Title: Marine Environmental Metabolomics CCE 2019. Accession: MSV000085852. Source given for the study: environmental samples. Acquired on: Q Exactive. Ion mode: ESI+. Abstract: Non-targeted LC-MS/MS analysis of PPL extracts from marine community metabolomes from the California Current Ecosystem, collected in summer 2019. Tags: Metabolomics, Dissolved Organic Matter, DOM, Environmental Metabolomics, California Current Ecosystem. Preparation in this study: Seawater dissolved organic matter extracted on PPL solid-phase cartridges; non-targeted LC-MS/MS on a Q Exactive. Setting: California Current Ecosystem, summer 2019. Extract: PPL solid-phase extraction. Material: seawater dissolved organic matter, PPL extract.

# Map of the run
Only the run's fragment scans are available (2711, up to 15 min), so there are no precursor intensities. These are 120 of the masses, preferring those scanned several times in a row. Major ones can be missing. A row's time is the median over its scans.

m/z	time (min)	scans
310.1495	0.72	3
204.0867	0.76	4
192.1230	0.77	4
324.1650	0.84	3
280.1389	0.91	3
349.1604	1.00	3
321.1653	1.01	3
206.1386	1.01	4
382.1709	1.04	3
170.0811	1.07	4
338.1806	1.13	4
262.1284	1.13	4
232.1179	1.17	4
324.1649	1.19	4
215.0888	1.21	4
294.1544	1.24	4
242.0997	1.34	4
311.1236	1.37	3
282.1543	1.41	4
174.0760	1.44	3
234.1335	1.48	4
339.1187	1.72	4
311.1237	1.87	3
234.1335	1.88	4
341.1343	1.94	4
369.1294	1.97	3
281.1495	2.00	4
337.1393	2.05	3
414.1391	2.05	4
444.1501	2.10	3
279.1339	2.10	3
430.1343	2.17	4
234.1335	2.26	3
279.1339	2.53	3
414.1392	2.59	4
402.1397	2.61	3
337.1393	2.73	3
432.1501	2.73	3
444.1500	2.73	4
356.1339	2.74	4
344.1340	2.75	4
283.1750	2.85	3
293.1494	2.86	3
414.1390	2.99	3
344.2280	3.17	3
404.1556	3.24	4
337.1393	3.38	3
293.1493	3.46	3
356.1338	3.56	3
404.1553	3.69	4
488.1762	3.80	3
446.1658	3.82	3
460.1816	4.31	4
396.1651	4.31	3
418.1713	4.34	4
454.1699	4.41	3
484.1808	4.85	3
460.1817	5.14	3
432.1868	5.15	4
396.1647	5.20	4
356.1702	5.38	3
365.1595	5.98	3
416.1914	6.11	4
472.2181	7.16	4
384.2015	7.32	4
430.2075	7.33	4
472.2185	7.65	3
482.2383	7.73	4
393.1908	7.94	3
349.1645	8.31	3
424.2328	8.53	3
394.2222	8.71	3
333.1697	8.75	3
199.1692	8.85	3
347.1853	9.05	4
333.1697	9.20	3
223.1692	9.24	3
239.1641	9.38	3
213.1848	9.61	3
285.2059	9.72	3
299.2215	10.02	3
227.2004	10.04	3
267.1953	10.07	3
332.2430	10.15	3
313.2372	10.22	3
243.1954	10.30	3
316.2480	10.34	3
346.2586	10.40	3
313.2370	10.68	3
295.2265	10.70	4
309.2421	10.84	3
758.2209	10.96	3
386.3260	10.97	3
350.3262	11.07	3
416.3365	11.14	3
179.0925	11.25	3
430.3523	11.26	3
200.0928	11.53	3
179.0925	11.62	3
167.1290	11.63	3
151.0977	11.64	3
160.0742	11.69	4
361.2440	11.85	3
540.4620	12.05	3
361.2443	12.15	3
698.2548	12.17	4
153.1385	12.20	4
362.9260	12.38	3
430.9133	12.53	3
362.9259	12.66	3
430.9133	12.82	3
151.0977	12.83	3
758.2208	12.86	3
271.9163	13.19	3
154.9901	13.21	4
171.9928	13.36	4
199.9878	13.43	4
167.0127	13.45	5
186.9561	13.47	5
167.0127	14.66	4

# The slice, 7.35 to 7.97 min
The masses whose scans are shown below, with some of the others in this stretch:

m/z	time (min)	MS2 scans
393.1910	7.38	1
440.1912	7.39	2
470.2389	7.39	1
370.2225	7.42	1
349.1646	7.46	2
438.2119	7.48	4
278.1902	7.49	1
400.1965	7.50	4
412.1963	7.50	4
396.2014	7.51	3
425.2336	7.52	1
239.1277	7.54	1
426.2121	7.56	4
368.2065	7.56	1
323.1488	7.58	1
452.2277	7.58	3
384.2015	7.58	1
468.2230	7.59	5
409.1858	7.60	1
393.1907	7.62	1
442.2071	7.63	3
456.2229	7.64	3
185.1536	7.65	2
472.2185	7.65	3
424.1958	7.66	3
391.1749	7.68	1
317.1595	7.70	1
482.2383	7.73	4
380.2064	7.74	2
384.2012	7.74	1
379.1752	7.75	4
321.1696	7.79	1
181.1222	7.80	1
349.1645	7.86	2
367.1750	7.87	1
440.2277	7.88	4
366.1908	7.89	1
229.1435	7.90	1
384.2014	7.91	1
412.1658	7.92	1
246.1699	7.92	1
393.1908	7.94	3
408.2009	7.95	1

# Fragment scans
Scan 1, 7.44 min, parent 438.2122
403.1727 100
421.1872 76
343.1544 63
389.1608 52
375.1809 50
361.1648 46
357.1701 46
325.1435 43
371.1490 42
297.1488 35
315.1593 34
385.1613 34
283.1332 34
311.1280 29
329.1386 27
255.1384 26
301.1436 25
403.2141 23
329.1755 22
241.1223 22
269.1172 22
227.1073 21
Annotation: C22H32NO8+; most likely C22H28O8 as [M+NH4]+. No structure assigned. Confidence 0.99.
Annotated peaks:
  421.1872 C22H29O8+ loss of NH3
  389.1608 C21H25O7+
  375.1809 C21H27O6+ loss of CH5NO2
  371.1490 C21H23O6+
  361.1648 C20H25O6+ loss of C2H7NO2
  357.1701 C21H25O5+
  343.1544 C20H23O5+
  329.1755 C20H25O4+
  329.1386 C19H21O5+
  325.1435 C20H21O4+
  315.1593 C19H23O4+
  311.1280 C19H19O4+
  301.1436 C18H21O4+
  297.1488 C19H21O3+
  255.1384 C17H19O2+
  241.1223 C16H17O2+
  227.1073 C15H15O2+

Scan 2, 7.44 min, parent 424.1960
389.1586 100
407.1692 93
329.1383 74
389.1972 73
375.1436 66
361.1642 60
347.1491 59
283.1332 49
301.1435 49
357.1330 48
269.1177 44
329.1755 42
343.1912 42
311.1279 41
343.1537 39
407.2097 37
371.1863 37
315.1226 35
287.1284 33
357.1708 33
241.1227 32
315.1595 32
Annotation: C21H30NO8+; most likely C21H26O8 as [M+NH4]+. No structure assigned.

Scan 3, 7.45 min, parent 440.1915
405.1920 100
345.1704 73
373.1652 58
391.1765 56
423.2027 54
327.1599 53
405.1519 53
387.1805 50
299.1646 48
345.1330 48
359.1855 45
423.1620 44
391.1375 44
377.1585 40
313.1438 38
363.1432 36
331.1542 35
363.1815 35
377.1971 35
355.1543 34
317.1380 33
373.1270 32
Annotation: C21H30NO9+; most likely C21H26O9 as [M+NH4]+. No structure assigned.

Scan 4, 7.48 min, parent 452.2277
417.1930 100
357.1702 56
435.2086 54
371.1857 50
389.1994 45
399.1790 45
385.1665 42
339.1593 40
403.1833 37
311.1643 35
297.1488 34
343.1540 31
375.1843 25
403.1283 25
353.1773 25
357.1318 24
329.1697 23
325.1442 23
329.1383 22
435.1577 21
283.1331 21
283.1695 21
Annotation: C23H34NO8+; most likely C23H30O8 as [M+NH4]+. No structure assigned.

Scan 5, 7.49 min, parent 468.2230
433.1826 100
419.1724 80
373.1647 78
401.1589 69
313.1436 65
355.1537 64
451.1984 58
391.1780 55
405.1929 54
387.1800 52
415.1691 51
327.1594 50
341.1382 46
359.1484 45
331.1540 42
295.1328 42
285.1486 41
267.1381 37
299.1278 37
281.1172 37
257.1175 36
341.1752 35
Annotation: C23H34NO9+; most likely C23H30O9 as [M+NH4]+. No structure assigned. Confidence 0.96.
Annotated peaks:
  451.1984 C23H31O9+ loss of NH3
  419.1724 C22H27O8+
  405.1929 C22H29O7+ loss of CH5NO2
  387.1800 C22H27O6+
  373.1647 C21H25O6+
  341.1752 C21H25O4+
  341.1382 C20H21O5+
  331.1540 C19H23O5+
  327.1594 C20H23O4+
  285.1486 C18H21O3+
  257.1175 C16H17O3+

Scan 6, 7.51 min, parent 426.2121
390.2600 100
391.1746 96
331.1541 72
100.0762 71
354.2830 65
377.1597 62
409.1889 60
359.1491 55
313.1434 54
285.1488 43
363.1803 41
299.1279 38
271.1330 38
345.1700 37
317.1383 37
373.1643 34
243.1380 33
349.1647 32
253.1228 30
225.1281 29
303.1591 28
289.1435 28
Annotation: Composition C21H32NO8+; not identified further. Confidence 1.00.
Annotated peaks:
  377.1597 C20H25O7+
  373.1643 C21H25O6+ loss of 2 H2O + NH3
  363.1803 C20H27O6+ loss of CH5NO2
  359.1491 C20H23O6+
  349.1647 C19H25O6+ loss of C2H7NO2
  345.1700 C20H25O5+
  331.1541 C19H23O5+
  317.1383 C18H21O5+
  313.1434 C19H21O4+
  303.1591 C18H23O4+
  299.1279 C18H19O4+
  289.1435 C17H21O4+
  285.1488 C18H21O3+
  243.1380 C16H19O2+
  225.1281 C16H17O+

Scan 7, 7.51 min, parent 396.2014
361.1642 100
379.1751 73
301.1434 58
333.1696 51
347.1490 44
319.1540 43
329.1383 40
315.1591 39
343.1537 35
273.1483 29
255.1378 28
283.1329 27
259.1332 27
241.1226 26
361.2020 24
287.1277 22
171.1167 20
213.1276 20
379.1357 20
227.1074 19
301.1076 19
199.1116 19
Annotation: C20H30NO7+; most likely C20H26O7 as [M+NH4]+. No structure assigned. Confidence 0.99.
Annotated peaks:
  379.1751 C20H27O7+ loss of NH3
  347.1490 C19H23O6+
  333.1696 C19H25O5+ loss of CH5NO2
  329.1383 C19H21O5+
  319.1540 C18H23O5+ loss of C2H7NO2
  315.1591 C19H23O4+
  301.1434 C18H21O4+
  301.1076 C17H17O5+
  287.1277 C17H19O4+
  283.1329 C18H19O3+
  259.1332 C16H19O3+
  255.1378 C17H19O2+
  213.1276 C15H17O+
  199.1116 C14H15O+
  171.1167 C13H15+

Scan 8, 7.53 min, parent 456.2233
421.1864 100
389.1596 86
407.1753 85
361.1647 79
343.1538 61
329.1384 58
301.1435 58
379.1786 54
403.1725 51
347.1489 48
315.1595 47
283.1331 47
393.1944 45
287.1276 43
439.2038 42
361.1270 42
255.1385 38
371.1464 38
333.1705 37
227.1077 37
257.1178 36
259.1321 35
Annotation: C22H34NO9+; most likely C22H30O9 as [M+NH4]+. No structure assigned.

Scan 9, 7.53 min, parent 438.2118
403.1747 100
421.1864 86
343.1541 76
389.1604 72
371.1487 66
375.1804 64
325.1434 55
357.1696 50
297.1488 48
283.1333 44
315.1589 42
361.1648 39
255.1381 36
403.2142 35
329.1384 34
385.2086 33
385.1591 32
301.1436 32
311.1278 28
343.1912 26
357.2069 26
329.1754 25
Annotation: C22H32NO8+; most likely C22H28O8 as [M+NH4]+. No structure assigned. Confidence 0.99.
Annotated peaks:
  421.1864 C22H29O8+ loss of NH3
  389.1604 C21H25O7+
  375.1804 C21H27O6+ loss of CH5NO2
  361.1648 C20H25O6+ loss of C2H7NO2
  357.1696 C21H25O5+
  343.1912 C21H27O4+ loss of CH5NO4
  343.1541 C20H23O5+
  329.1754 C20H25O4+
  329.1384 C19H21O5+
  325.1434 C20H21O4+
  315.1589 C19H23O4+
  311.1278 C19H19O4+
  301.1436 C18H21O4+
  297.1488 C19H21O3+
  255.1381 C17H19O2+

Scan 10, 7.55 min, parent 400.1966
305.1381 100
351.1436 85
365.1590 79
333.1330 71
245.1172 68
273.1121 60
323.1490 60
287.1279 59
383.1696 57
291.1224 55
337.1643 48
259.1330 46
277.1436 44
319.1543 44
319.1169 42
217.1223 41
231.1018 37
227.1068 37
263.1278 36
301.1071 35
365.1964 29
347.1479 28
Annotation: C19H30NO8+; most likely C19H26O8 as [M+NH4]+. No structure assigned.

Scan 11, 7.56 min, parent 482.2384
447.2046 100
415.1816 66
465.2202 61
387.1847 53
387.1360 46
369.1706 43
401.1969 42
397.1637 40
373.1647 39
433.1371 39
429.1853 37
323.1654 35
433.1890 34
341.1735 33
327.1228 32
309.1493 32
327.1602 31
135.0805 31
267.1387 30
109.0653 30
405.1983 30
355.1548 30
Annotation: Composition C24H36NO9+; not identified further.

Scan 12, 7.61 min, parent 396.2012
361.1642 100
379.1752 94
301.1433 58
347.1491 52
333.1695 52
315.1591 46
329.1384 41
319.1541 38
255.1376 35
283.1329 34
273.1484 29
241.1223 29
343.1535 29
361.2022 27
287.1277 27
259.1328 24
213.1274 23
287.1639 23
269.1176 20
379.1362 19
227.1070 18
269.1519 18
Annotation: C20H30NO7+; most likely C20H26O7 as [M+NH4]+. No structure assigned. Confidence 0.99.
Annotated peaks:
  379.1752 C20H27O7+ loss of NH3
  347.1491 C19H23O6+
  333.1695 C19H25O5+ loss of CH5NO2
  329.1384 C19H21O5+
  319.1541 C18H23O5+ loss of C2H7NO2
  315.1591 C19H23O4+
  301.1433 C18H21O4+
  287.1277 C17H19O4+
  283.1329 C18H19O3+
  273.1484 C17H21O3+
  269.1176 C17H17O3+
  259.1328 C16H19O3+
  213.1274 C15H17O+

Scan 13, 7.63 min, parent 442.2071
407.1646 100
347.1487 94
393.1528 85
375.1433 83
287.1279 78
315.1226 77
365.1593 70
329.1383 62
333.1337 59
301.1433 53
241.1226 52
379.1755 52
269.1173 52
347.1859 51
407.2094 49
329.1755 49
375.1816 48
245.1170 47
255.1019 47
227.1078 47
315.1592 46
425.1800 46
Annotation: C21H32NO9+; most likely C21H28O9 as [M+NH4]+. No structure assigned. Confidence 0.96.
Annotated peaks:
  379.1755 C20H27O7+ loss of CH5NO2
  365.1593 C19H25O7+ loss of C2H7NO2
  347.1859 C20H27O5+ loss of CH5NO4
  347.1487 C19H23O6+
  333.1337 C18H21O6+
  329.1755 C20H25O4+
  329.1383 C19H21O5+
  315.1592 C19H23O4+
  315.1226 C18H19O5+
  301.1433 C18H21O4+
  245.1170 C15H17O3+
  241.1226 C16H17O2+
  227.1078 C15H15O2+

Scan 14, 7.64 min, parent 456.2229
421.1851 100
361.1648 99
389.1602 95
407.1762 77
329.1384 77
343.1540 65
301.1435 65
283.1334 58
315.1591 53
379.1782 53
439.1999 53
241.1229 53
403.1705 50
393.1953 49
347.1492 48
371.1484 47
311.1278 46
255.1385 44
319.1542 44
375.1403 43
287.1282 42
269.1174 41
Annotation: C22H34NO9+; most likely C22H30O9 as [M+NH4]+. No structure assigned.

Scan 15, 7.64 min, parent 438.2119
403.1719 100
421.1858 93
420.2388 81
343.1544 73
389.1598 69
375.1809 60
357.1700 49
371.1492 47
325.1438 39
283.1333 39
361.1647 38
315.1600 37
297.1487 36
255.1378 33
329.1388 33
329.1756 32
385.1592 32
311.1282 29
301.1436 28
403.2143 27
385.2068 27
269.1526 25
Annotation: C22H32NO8+; most likely C22H28O8 as [M+NH4]+. No structure assigned. Confidence 0.97. Likely class: Prenol lipids.
Annotated peaks:
  421.1858 C22H29O8+ loss of NH3
  389.1598 C21H25O7+
  375.1809 C21H27O6+ loss of CH5NO2
  371.1492 C21H23O6+
  361.1647 C20H25O6+ loss of C2H7NO2
  357.1700 C21H25O5+
  343.1544 C20H23O5+
  329.1756 C20H25O4+
  329.1388 C19H21O5+
  325.1438 C20H21O4+
  315.1600 C19H23O4+
  311.1282 C19H19O4+
  301.1436 C18H21O4+
  297.1487 C19H21O3+
  255.1378 C17H19O2+

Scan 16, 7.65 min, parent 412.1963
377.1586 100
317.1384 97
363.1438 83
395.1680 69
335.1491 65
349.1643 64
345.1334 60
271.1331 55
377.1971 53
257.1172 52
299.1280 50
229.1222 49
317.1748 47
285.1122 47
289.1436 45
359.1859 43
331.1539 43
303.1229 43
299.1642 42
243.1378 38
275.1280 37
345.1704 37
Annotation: C20H30NO8+; most likely C20H26O8 as [M+NH4]+. No structure assigned. Confidence 0.99.
Annotated peaks:
  363.1438 C19H23O7+
  345.1334 C19H21O6+
  335.1491 C18H23O6+ loss of C2H7NO2
  331.1539 C19H23O5+
  317.1748 C19H25O4+ loss of CH5NO4
  317.1384 C18H21O5+
  303.1229 C17H19O5+
  299.1642 C19H23O3+
  299.1280 C18H19O4+
  289.1436 C17H21O4+
  285.1122 C17H17O4+
  275.1280 C16H19O4+
  271.1331 C17H19O3+
  243.1378 C16H19O2+
  229.1222 C15H17O2+

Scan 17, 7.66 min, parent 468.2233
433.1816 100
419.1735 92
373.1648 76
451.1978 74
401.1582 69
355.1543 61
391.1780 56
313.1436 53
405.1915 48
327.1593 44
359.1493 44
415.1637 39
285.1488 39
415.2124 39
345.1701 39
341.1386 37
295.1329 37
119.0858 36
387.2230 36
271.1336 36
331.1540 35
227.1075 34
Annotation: C23H34NO9+; most likely C23H30O9 as [M+NH4]+. No structure assigned. Confidence 0.97.
Annotated peaks:
  451.1978 C23H31O9+ loss of NH3
  405.1915 C22H29O7+ loss of CH5NO2
  373.1648 C21H25O6+
  359.1493 C20H23O6+
  355.1543 C21H23O5+
  345.1701 C20H25O5+
  341.1386 C20H21O5+
  331.1540 C19H23O5+
  327.1593 C20H23O4+
  285.1488 C18H21O3+
  271.1336 C17H19O3+
  227.1075 C15H15O2+
  119.0858 C9H11+

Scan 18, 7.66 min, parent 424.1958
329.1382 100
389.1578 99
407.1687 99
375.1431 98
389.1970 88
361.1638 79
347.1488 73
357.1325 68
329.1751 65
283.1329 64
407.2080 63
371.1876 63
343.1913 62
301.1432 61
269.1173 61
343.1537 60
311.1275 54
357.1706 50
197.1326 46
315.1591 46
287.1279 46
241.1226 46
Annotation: C21H30NO8+; most likely C21H26O8 as [M+NH4]+. No structure assigned.

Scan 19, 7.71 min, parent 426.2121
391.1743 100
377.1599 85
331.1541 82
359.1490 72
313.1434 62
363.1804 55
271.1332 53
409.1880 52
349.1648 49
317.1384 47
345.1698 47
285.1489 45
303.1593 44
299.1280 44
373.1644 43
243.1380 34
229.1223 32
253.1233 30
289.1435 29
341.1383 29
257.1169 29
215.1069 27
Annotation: C21H32NO8+; most likely C21H28O8 as [M+NH4]+. No structure assigned. Confidence 0.98.
Annotated peaks:
  409.1880 C21H29O8+ loss of NH3
  377.1599 C20H25O7+
  373.1644 C21H25O6+ loss of 2 H2O + NH3
  363.1804 C20H27O6+ loss of CH5NO2
  359.1490 C20H23O6+
  349.1648 C19H25O6+ loss of C2H7NO2
  345.1698 C20H25O5+
  341.1383 C20H21O5+
  331.1541 C19H23O5+
  317.1384 C18H21O5+
  313.1434 C19H21O4+
  303.1593 C18H23O4+
  299.1280 C18H19O4+
  289.1435 C17H21O4+
  285.1489 C18H21O3+
  243.1380 C16H19O2+
  229.1223 C15H17O2+
  215.1069 C14H15O2+

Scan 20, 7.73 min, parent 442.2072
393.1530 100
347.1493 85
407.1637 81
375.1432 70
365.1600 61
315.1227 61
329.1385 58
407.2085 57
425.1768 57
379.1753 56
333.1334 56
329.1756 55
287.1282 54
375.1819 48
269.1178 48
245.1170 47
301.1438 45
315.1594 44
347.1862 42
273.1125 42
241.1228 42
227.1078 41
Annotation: C21H32NO9+; most likely C21H28O9 as [M+NH4]+. No structure assigned. Confidence 0.95.
Annotated peaks:
  379.1753 C20H27O7+ loss of CH5NO2
  365.1600 C19H25O7+ loss of C2H7NO2
  347.1862 C20H27O5+ loss of CH5NO4
  347.1493 C19H23O6+
  333.1334 C18H21O6+
  329.1756 C20H25O4+
  329.1385 C19H21O5+
  315.1594 C19H23O4+
  315.1227 C18H19O5+
  301.1438 C18H21O4+
  241.1228 C16H17O2+
  227.1078 C15H15O2+

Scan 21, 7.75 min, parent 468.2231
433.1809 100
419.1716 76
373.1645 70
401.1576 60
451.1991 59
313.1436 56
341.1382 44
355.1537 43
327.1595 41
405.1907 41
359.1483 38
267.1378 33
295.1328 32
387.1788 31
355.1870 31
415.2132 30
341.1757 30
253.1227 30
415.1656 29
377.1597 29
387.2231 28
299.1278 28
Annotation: C23H34NO9+; most likely C23H30O9 as [M+NH4]+. No structure assigned. Confidence 0.97.
Annotated peaks:
  451.1991 C23H31O9+ loss of NH3
  419.1716 C22H27O8+
  405.1907 C22H29O7+ loss of CH5NO2
  377.1597 C20H25O7+ loss of C3H9NO2
  373.1645 C21H25O6+
  341.1757 C21H25O4+
  341.1382 C20H21O5+
  327.1595 C20H23O4+
  253.1227 C17H17O2+

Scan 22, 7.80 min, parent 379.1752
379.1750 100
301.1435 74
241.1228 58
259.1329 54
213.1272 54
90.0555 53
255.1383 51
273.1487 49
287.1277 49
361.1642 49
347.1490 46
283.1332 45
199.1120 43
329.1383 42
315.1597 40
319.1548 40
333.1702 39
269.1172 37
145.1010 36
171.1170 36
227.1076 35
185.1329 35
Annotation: C20H27O7+; most likely C20H26O7 as [M+H]+. No structure assigned. Confidence 0.89.
Annotated peaks:
  379.1750 C20H27O7+ (precursor)
  347.1490 C19H23O6+ loss of CH4O
  333.1702 C19H25O5+ loss of CH2O2
  329.1383 C19H21O5+
  319.1548 C18H23O5+ loss of C2H4O2
  315.1597 C19H23O4+ loss of CH2O2 + H2O
  301.1435 C18H21O4+ loss of C2H6O3
  287.1277 C17H19O4+ loss of C3H8O3
  283.1332 C18H19O3+
  273.1487 C17H21O3+
  269.1172 C17H17O3+
  259.1329 C16H19O3+
  255.1383 C17H19O2+
  241.1228 C16H17O2+
  227.1076 C15H15O2+
  213.1272 C15H17O+
  199.1120 C14H15O+
  185.1329 C14H17+
  171.1170 C13H15+
  145.1010 C11H13+

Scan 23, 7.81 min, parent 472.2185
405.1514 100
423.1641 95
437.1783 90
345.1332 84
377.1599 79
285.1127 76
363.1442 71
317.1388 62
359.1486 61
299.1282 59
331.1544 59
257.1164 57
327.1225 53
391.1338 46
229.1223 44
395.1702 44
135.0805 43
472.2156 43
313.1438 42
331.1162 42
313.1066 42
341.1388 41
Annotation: C22H34NO10+; most likely C22H30O10 as [M+NH4]+. No structure assigned. Confidence 0.94.
Annotated peaks:
  472.2156 C22H34NO10+ (precursor)
  395.1702 C20H27O8+ loss of C2H7NO2
  377.1599 C20H25O7+
  363.1442 C19H23O7+
  345.1332 C19H21O6+
  341.1388 C20H21O5+
  331.1544 C19H23O5+
  327.1225 C19H19O5+
  313.1438 C19H21O4+
  229.1223 C15H17O2+
  135.0805 C9H11O+

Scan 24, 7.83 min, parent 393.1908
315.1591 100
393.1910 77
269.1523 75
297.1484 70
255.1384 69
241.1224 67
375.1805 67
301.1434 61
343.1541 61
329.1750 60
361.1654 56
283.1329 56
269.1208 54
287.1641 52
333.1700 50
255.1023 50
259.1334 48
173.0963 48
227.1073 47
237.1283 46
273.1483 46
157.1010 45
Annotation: C21H29O7+; most likely C21H28O7 as [M+H]+. No structure assigned. Confidence 0.90.
Annotated peaks:
  393.1910 C21H29O7+ (precursor)
  375.1805 C21H27O6+ loss of H2O
  361.1654 C20H25O6+ loss of CH4O
  343.1541 C20H23O5+
  333.1700 C19H25O5+ loss of C2H4O2
  329.1750 C20H25O4+ loss of CH2O2 + H2O
  315.1591 C19H23O4+ loss of C2H6O3
  301.1434 C18H21O4+ loss of C3H8O3
  297.1484 C19H21O3+
  287.1641 C18H23O3+
  283.1329 C18H19O3+
  259.1334 C16H19O3+
  255.1384 C17H19O2+
  241.1224 C16H17O2+
  227.1073 C15H15O2+
  173.0963 C12H13O+
  157.1010 C12H13+

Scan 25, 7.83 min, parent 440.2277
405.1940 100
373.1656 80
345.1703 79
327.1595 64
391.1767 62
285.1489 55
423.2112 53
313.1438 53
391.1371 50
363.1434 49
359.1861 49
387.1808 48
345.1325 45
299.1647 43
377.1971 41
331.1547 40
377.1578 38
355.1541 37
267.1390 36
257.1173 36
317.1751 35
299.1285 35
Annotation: C22H34NO8+; most likely C22H30O8 as [M+NH4]+. No structure assigned. Confidence 0.98.
Annotated peaks:
  391.1767 C21H27O7+
  387.1808 C22H27O6+ loss of 2 H2O + NH3
  377.1971 C21H29O6+ loss of CH5NO2
  373.1656 C21H25O6+
  359.1861 C21H27O5+
  355.1541 C21H23O5+
  345.1703 C20H25O5+
  331.1547 C19H23O5+
  327.1595 C20H23O4+
  317.1751 C19H25O4+
  313.1438 C19H21O4+
  299.1647 C19H23O3+

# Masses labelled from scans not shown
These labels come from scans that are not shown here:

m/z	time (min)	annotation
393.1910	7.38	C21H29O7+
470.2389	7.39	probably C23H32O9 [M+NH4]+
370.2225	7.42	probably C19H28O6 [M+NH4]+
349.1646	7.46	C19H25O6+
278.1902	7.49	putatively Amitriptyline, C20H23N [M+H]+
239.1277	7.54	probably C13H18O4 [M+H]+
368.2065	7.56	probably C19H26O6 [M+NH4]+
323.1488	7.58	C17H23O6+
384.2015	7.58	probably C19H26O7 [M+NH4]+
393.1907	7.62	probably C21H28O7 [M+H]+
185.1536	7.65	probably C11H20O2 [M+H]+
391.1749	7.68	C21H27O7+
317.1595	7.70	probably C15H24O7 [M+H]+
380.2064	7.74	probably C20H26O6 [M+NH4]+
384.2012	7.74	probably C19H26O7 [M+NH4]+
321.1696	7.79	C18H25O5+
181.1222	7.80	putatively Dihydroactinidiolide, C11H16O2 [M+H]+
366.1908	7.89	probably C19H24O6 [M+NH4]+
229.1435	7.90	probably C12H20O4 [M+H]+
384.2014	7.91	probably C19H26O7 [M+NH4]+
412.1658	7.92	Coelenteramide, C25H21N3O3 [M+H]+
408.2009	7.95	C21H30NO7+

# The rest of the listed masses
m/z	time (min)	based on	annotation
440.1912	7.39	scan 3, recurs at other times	probably C21H26O9 [M+NH4]+ (perhaps background, or a peak's tail)
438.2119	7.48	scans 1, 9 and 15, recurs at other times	probably C22H28O8 [M+NH4]+ (perhaps background, or a peak's tail)
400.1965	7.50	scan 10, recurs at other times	probably C19H26O8 [M+NH4]+ (perhaps background, or a peak's tail)
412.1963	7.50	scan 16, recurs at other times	probably C20H26O8 [M+NH4]+ (perhaps background, or a peak's tail)
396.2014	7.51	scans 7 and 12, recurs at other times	probably C20H26O7 [M+NH4]+ (perhaps background, or a peak's tail)
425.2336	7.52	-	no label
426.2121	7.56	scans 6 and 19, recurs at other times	probably C21H28O8 [M+NH4]+ (perhaps background, or a peak's tail)
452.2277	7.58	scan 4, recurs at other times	probably C23H30O8 [M+NH4]+ (perhaps background, or a peak's tail)
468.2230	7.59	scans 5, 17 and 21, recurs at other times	probably C23H30O9 [M+NH4]+ (perhaps background, or a peak's tail)
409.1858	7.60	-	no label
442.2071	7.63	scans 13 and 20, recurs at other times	probably C21H28O9 [M+NH4]+ (perhaps background, or a peak's tail)
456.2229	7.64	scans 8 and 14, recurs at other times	probably C22H30O9 [M+NH4]+ (perhaps background, or a peak's tail)
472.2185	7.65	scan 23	probably C22H30O10 [M+NH4]+
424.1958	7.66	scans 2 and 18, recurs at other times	probably C21H26O8 [M+NH4]+ (perhaps background, or a peak's tail)
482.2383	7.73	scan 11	probably C24H36NO9+
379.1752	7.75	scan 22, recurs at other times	probably C20H26O7 [M+H]+ (perhaps background, or a peak's tail)
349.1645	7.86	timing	probably [M+H-H2O]+ of the molecule that gives 384.2014 (C19H26O7)
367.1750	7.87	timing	probably [M+H]+ of the molecule that gives 384.2014 (C19H26O7)
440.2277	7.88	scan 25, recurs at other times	probably C22H30O8 [M+NH4]+ (perhaps background, or a peak's tail)
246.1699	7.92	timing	probably [M+NH4]+ of the molecule that gives 229.1435 (C12H20O4)
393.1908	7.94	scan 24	probably C21H28O7 [M+H]+

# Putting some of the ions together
- At 7.90 min, 2 masses probably come from one molecule, C12H20O4: 229.1435 [M+H]+ and 246.1699 [M+NH4]+.
- At 7.91 min, 3 masses probably come from one molecule, C19H26O7: 384.2014 [M+NH4]+, 367.1750 [M+H]+ and 349.1645 [M+H-H2O]+.